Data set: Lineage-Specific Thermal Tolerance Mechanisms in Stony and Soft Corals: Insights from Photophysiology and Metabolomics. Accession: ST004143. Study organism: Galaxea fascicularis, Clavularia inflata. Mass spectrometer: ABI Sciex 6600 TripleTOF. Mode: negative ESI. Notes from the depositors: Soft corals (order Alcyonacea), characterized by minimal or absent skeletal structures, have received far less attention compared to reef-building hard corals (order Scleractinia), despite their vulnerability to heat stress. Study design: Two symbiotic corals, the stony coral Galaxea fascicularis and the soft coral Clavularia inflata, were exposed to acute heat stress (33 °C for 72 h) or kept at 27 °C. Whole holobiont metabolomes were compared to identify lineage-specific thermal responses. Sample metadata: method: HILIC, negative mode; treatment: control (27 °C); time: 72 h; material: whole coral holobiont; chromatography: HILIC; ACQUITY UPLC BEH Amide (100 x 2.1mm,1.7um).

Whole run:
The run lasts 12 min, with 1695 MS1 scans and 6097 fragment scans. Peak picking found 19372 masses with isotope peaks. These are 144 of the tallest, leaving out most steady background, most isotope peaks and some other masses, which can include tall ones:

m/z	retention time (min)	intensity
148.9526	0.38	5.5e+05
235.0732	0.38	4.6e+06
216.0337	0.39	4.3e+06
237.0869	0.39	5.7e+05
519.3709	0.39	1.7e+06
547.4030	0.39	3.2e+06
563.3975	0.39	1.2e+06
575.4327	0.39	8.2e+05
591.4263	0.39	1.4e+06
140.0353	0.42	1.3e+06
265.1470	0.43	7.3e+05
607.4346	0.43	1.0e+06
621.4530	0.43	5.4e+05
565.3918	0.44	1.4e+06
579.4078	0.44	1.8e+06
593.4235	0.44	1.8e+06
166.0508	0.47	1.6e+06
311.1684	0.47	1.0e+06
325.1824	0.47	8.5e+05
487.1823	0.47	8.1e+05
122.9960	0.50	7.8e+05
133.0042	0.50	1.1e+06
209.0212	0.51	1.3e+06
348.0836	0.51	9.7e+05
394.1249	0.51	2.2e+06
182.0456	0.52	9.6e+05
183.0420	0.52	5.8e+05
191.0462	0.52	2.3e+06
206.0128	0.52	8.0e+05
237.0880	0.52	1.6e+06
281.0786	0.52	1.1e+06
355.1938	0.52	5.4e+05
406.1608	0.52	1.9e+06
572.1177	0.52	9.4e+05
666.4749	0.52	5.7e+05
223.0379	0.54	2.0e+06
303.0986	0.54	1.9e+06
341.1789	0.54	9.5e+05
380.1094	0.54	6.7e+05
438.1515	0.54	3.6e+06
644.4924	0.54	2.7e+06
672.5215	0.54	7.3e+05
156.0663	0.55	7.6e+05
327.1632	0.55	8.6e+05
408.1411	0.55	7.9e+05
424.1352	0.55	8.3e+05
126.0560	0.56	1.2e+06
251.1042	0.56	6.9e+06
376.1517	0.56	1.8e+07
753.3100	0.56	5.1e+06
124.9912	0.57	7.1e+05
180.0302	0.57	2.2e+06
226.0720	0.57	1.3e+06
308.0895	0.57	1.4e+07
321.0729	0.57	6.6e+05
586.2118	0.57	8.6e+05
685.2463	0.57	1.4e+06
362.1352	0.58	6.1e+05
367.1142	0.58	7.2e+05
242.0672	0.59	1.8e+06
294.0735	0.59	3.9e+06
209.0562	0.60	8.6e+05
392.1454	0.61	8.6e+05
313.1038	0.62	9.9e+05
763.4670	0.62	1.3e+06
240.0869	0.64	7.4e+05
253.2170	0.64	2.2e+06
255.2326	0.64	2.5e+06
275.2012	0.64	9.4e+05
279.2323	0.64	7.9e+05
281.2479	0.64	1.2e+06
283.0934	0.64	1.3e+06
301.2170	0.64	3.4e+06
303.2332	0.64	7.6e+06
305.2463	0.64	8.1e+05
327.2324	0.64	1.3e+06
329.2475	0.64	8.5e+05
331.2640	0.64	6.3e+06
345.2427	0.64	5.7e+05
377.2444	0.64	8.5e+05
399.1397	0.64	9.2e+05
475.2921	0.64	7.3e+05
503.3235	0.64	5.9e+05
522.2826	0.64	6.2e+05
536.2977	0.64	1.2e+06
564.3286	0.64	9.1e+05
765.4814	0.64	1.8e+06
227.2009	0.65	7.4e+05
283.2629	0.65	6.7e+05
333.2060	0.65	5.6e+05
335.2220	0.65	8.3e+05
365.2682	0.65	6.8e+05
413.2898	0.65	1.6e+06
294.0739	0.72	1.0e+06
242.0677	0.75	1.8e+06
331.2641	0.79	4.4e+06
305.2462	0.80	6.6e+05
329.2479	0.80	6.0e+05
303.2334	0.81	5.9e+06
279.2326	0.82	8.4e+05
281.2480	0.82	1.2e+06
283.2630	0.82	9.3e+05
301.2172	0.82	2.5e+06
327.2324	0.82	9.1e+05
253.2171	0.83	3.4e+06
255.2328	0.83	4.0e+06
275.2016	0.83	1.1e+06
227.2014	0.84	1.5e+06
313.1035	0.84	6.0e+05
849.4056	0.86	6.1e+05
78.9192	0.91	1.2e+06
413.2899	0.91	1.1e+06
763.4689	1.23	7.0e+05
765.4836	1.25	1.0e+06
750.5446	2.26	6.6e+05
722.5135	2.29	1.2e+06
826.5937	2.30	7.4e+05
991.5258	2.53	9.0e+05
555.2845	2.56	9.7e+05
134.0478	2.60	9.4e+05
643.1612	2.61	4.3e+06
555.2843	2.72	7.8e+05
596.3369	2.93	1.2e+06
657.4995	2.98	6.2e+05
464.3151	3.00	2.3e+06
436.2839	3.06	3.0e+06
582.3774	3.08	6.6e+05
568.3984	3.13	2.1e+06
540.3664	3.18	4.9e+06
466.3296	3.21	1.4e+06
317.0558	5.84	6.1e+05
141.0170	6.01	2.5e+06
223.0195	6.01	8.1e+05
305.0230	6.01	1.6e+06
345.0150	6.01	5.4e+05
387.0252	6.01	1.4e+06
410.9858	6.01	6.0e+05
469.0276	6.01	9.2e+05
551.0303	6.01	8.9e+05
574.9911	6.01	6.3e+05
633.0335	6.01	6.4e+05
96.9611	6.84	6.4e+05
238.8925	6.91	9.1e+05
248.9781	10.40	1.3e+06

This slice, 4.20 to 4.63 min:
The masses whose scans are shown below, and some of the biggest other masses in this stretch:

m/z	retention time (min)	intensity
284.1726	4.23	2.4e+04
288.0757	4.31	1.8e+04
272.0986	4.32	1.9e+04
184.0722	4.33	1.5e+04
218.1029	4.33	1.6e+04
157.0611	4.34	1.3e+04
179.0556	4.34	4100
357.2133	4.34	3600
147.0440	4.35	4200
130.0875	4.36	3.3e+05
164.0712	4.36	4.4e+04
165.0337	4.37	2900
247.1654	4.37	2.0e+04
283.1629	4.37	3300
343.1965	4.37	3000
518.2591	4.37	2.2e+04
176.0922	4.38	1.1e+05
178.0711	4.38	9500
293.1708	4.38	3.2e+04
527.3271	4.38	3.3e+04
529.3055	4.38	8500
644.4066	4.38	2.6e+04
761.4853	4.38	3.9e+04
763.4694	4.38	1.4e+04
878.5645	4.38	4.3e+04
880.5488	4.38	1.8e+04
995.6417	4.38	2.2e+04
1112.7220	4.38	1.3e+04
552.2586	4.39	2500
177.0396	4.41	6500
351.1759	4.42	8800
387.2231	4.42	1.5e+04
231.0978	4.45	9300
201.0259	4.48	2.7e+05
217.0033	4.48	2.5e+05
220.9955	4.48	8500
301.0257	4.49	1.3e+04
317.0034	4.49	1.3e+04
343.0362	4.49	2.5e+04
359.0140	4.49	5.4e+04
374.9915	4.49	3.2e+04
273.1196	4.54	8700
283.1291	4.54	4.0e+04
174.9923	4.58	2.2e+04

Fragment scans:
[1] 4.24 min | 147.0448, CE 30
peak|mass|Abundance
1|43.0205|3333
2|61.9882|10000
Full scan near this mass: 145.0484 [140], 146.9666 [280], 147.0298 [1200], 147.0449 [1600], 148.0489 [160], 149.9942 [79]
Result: Tentative composition C9H7O2-. A better scan would help confirm this. Some main peaks are unassigned, so the spectrum may be mixed.

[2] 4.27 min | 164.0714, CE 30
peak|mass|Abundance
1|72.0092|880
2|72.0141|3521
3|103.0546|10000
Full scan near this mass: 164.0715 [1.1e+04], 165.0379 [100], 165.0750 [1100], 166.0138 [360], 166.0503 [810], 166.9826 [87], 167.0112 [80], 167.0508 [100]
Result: Assigned ions: 103.0546 C8H7-, 72.0092 C2H2NO2-. Likely formula C9H11NO2 ([M-H]-, ion C9H10NO2-).

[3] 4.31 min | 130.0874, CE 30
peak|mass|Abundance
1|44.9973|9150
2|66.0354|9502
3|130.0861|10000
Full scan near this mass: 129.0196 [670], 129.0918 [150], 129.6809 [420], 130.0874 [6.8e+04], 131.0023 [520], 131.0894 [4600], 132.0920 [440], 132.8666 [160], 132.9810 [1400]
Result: Tentative composition C6H12NO2-. This ion alone may not settle the call.

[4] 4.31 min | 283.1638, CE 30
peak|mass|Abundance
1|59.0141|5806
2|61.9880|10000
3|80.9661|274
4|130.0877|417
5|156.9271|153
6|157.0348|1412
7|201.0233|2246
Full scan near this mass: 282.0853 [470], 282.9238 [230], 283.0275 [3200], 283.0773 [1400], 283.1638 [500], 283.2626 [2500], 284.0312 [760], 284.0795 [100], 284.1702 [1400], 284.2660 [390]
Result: Tentative composition C14H23N2O4-. A better scan would help confirm this. The spectrum may be mixed.

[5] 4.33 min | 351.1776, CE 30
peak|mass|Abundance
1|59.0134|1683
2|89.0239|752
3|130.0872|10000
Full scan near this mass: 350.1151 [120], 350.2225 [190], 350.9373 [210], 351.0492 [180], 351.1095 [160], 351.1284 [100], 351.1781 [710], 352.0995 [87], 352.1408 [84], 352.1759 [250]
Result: Assigned product ions: 130.0872 C6H12NO2-, 89.0239 C3H5O3-, 59.0134 C2H3O2-. Tentative composition C14H27N2O8-. The spectrum may be mixed.

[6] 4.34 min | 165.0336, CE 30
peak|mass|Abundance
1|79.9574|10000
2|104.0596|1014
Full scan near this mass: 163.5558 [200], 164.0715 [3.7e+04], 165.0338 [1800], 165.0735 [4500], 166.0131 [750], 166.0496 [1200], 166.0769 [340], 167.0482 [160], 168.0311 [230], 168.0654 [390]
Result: Likely inorganic or metal-containing ion. A better scan would help confirm this. The spectrum may be mixed.

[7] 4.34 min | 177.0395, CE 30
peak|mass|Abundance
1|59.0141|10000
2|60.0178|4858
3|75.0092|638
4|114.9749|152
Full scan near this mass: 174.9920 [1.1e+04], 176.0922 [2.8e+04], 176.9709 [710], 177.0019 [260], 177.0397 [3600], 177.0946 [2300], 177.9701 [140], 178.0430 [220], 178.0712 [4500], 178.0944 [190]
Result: Assigned product ions: 75.0092 C2H3O3-, 59.0141 C2H3O2-. Tentative composition C6H9O6-.

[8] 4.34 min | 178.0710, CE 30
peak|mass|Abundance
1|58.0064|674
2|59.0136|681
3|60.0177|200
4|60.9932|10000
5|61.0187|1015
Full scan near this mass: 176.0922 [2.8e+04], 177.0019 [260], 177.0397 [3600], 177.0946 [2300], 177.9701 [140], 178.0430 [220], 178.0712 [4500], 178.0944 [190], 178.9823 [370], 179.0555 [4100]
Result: Assigned ions: 60.9932 CHO3-, 59.0136 C2H3O2-. Ion formula C6H12NO5-; adduct and structure open.

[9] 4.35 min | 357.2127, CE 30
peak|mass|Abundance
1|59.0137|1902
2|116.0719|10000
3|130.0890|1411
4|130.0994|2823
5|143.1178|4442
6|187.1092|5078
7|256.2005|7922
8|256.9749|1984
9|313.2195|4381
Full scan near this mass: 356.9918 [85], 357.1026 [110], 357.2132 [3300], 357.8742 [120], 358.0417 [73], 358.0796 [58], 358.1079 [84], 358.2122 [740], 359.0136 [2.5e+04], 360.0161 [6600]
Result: Low-mass fragments fit 130.0890 C6H12NO2-, 116.0719 C5H10NO2-, 59.0137 C2H3O2-. Formula candidates: C16H29N4O5- 0.10.

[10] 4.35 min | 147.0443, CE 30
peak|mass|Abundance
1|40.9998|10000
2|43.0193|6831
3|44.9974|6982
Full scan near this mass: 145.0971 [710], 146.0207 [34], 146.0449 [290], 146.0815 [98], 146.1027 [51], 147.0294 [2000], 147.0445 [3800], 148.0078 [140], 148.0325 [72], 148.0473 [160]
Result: Fragments: 44.9974 CHO2-, 43.0193 C2H3O-. Tentative composition C9H7O2-. Possibly formed in the source.

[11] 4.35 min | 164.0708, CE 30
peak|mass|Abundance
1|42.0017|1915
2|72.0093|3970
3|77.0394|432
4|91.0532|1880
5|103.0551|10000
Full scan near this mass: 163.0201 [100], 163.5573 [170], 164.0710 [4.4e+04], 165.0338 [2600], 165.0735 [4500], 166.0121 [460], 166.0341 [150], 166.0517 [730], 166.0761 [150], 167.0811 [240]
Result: Assigned ions: 103.0551 C8H7-, 77.0394 C6H5-, 72.0093 C2H2NO2-. Likely Phenylalanine, NC(Cc1ccccc1)C(=O)O (C9H11NO2, [M-H]-). Class: Carboxylic acids and derivatives.
Candidates for C9H11NO2 [M-H]-, with the chance of each: Phenylalanine, NC(Cc1ccccc1)C(=O)O (0.84) | 2-amino-2-cyclohepta-2,4,6-trien-1-ylacetic acid, NC(C(=O)O)C1C=CC=CC=C1 (0.04) | other (0.12)

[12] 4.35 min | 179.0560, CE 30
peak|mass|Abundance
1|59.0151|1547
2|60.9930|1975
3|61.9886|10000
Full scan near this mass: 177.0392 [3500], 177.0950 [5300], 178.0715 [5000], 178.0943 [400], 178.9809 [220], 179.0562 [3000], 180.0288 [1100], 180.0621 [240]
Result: Assigned product ions: 60.9930 CHO3-, 59.0151 C2H3O2-. Tentative composition C6H11O6-. Some main peaks are unassigned, so the spectrum may be mixed.

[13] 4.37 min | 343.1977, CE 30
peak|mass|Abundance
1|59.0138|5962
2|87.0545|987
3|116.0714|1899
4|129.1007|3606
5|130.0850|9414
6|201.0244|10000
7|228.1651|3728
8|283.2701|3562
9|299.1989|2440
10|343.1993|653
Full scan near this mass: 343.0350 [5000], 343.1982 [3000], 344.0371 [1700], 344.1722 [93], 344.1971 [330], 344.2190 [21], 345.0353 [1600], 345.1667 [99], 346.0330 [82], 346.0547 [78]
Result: Low-mass fragments fit 116.0714 C5H10NO2-, 87.0545 C3H7N2O-, 59.0138 C2H3O2-. The spectrum may be mixed.

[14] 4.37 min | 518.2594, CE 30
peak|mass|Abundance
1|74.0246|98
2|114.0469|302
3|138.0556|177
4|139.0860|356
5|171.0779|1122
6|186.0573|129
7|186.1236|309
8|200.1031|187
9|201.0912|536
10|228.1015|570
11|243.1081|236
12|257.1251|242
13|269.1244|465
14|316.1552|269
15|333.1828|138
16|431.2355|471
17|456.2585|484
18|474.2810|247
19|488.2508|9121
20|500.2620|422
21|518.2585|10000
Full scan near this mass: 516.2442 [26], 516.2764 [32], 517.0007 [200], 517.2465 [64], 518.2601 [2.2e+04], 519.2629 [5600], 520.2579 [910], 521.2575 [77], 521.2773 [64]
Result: Assigned product ions: 488.2508 C24H34N5O6-, 456.2585 C24H34N5O4-, 201.0912 C13H13O2-, 171.0779 C7H11N2O3-. Likely formula C25H37N5O7 ([M-H]-, ion C25H36N5O7-). Class: Polypeptides.

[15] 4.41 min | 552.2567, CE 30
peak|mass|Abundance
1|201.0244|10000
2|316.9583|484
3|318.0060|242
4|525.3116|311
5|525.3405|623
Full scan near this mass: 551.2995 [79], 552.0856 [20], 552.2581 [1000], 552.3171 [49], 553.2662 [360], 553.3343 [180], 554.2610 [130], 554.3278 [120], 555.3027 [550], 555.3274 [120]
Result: Formula candidates: C24H43NO11P- 0.10.

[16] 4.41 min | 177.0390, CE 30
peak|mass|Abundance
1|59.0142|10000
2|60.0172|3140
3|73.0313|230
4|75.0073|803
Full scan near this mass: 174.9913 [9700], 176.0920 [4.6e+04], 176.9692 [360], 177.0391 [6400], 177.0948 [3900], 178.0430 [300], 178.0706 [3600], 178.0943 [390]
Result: Peaks explained: 75.0073 C2H3O3-, 59.0142 C2H3O2-. Tentative composition C6H9O6-.

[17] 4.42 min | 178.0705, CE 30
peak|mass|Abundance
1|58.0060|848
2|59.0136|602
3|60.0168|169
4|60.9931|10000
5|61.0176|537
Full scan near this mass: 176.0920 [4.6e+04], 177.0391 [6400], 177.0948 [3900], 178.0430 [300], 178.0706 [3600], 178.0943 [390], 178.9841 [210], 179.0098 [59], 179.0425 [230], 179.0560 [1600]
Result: Peaks explained: 60.9931 CHO3-, 59.0136 C2H3O2-. Ion formula C6H12NO5-; adduct and structure open.

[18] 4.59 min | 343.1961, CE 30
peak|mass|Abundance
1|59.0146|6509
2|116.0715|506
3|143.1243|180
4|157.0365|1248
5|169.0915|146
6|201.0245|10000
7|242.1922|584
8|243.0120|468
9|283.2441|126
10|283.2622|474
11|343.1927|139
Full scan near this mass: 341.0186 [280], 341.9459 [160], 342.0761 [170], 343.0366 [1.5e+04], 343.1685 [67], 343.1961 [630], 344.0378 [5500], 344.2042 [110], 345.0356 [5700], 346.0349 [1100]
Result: Low-mass fragments fit 116.0715 C5H10NO2-, 59.0146 C2H3O2-. The spectrum may be mixed.

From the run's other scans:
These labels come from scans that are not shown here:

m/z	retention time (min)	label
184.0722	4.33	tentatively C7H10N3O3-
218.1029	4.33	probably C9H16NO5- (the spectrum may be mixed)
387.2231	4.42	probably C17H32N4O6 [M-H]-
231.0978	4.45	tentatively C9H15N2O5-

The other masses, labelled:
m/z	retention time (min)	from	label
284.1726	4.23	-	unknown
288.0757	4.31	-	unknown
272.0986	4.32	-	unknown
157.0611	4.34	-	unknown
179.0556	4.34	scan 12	tentatively C6H11O6- (the spectrum may be mixed)
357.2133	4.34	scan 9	unknown
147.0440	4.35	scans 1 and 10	tentatively C9H7O2- (the spectrum may be mixed)
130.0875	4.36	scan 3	tentatively C6H12NO2-
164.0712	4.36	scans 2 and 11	likely Phenylalanine, C9H11NO2 [M-H]-
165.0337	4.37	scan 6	probably an inorganic or metal-containing ion
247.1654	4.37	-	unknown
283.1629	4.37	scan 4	tentatively C14H23N2O4- (the spectrum may be mixed)
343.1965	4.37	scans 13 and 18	unknown
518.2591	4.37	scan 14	probably C25H37N5O7 [M-H]-
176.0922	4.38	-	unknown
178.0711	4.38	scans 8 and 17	C6H12NO5-
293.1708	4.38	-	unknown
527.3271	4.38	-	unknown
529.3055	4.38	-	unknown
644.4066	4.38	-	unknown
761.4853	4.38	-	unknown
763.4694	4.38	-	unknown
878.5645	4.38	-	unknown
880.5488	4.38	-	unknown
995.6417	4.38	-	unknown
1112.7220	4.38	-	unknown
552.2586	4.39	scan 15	unknown
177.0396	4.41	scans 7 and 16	tentatively C6H9O6-
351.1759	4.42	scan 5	tentatively C14H27N2O8- (the spectrum may be mixed)
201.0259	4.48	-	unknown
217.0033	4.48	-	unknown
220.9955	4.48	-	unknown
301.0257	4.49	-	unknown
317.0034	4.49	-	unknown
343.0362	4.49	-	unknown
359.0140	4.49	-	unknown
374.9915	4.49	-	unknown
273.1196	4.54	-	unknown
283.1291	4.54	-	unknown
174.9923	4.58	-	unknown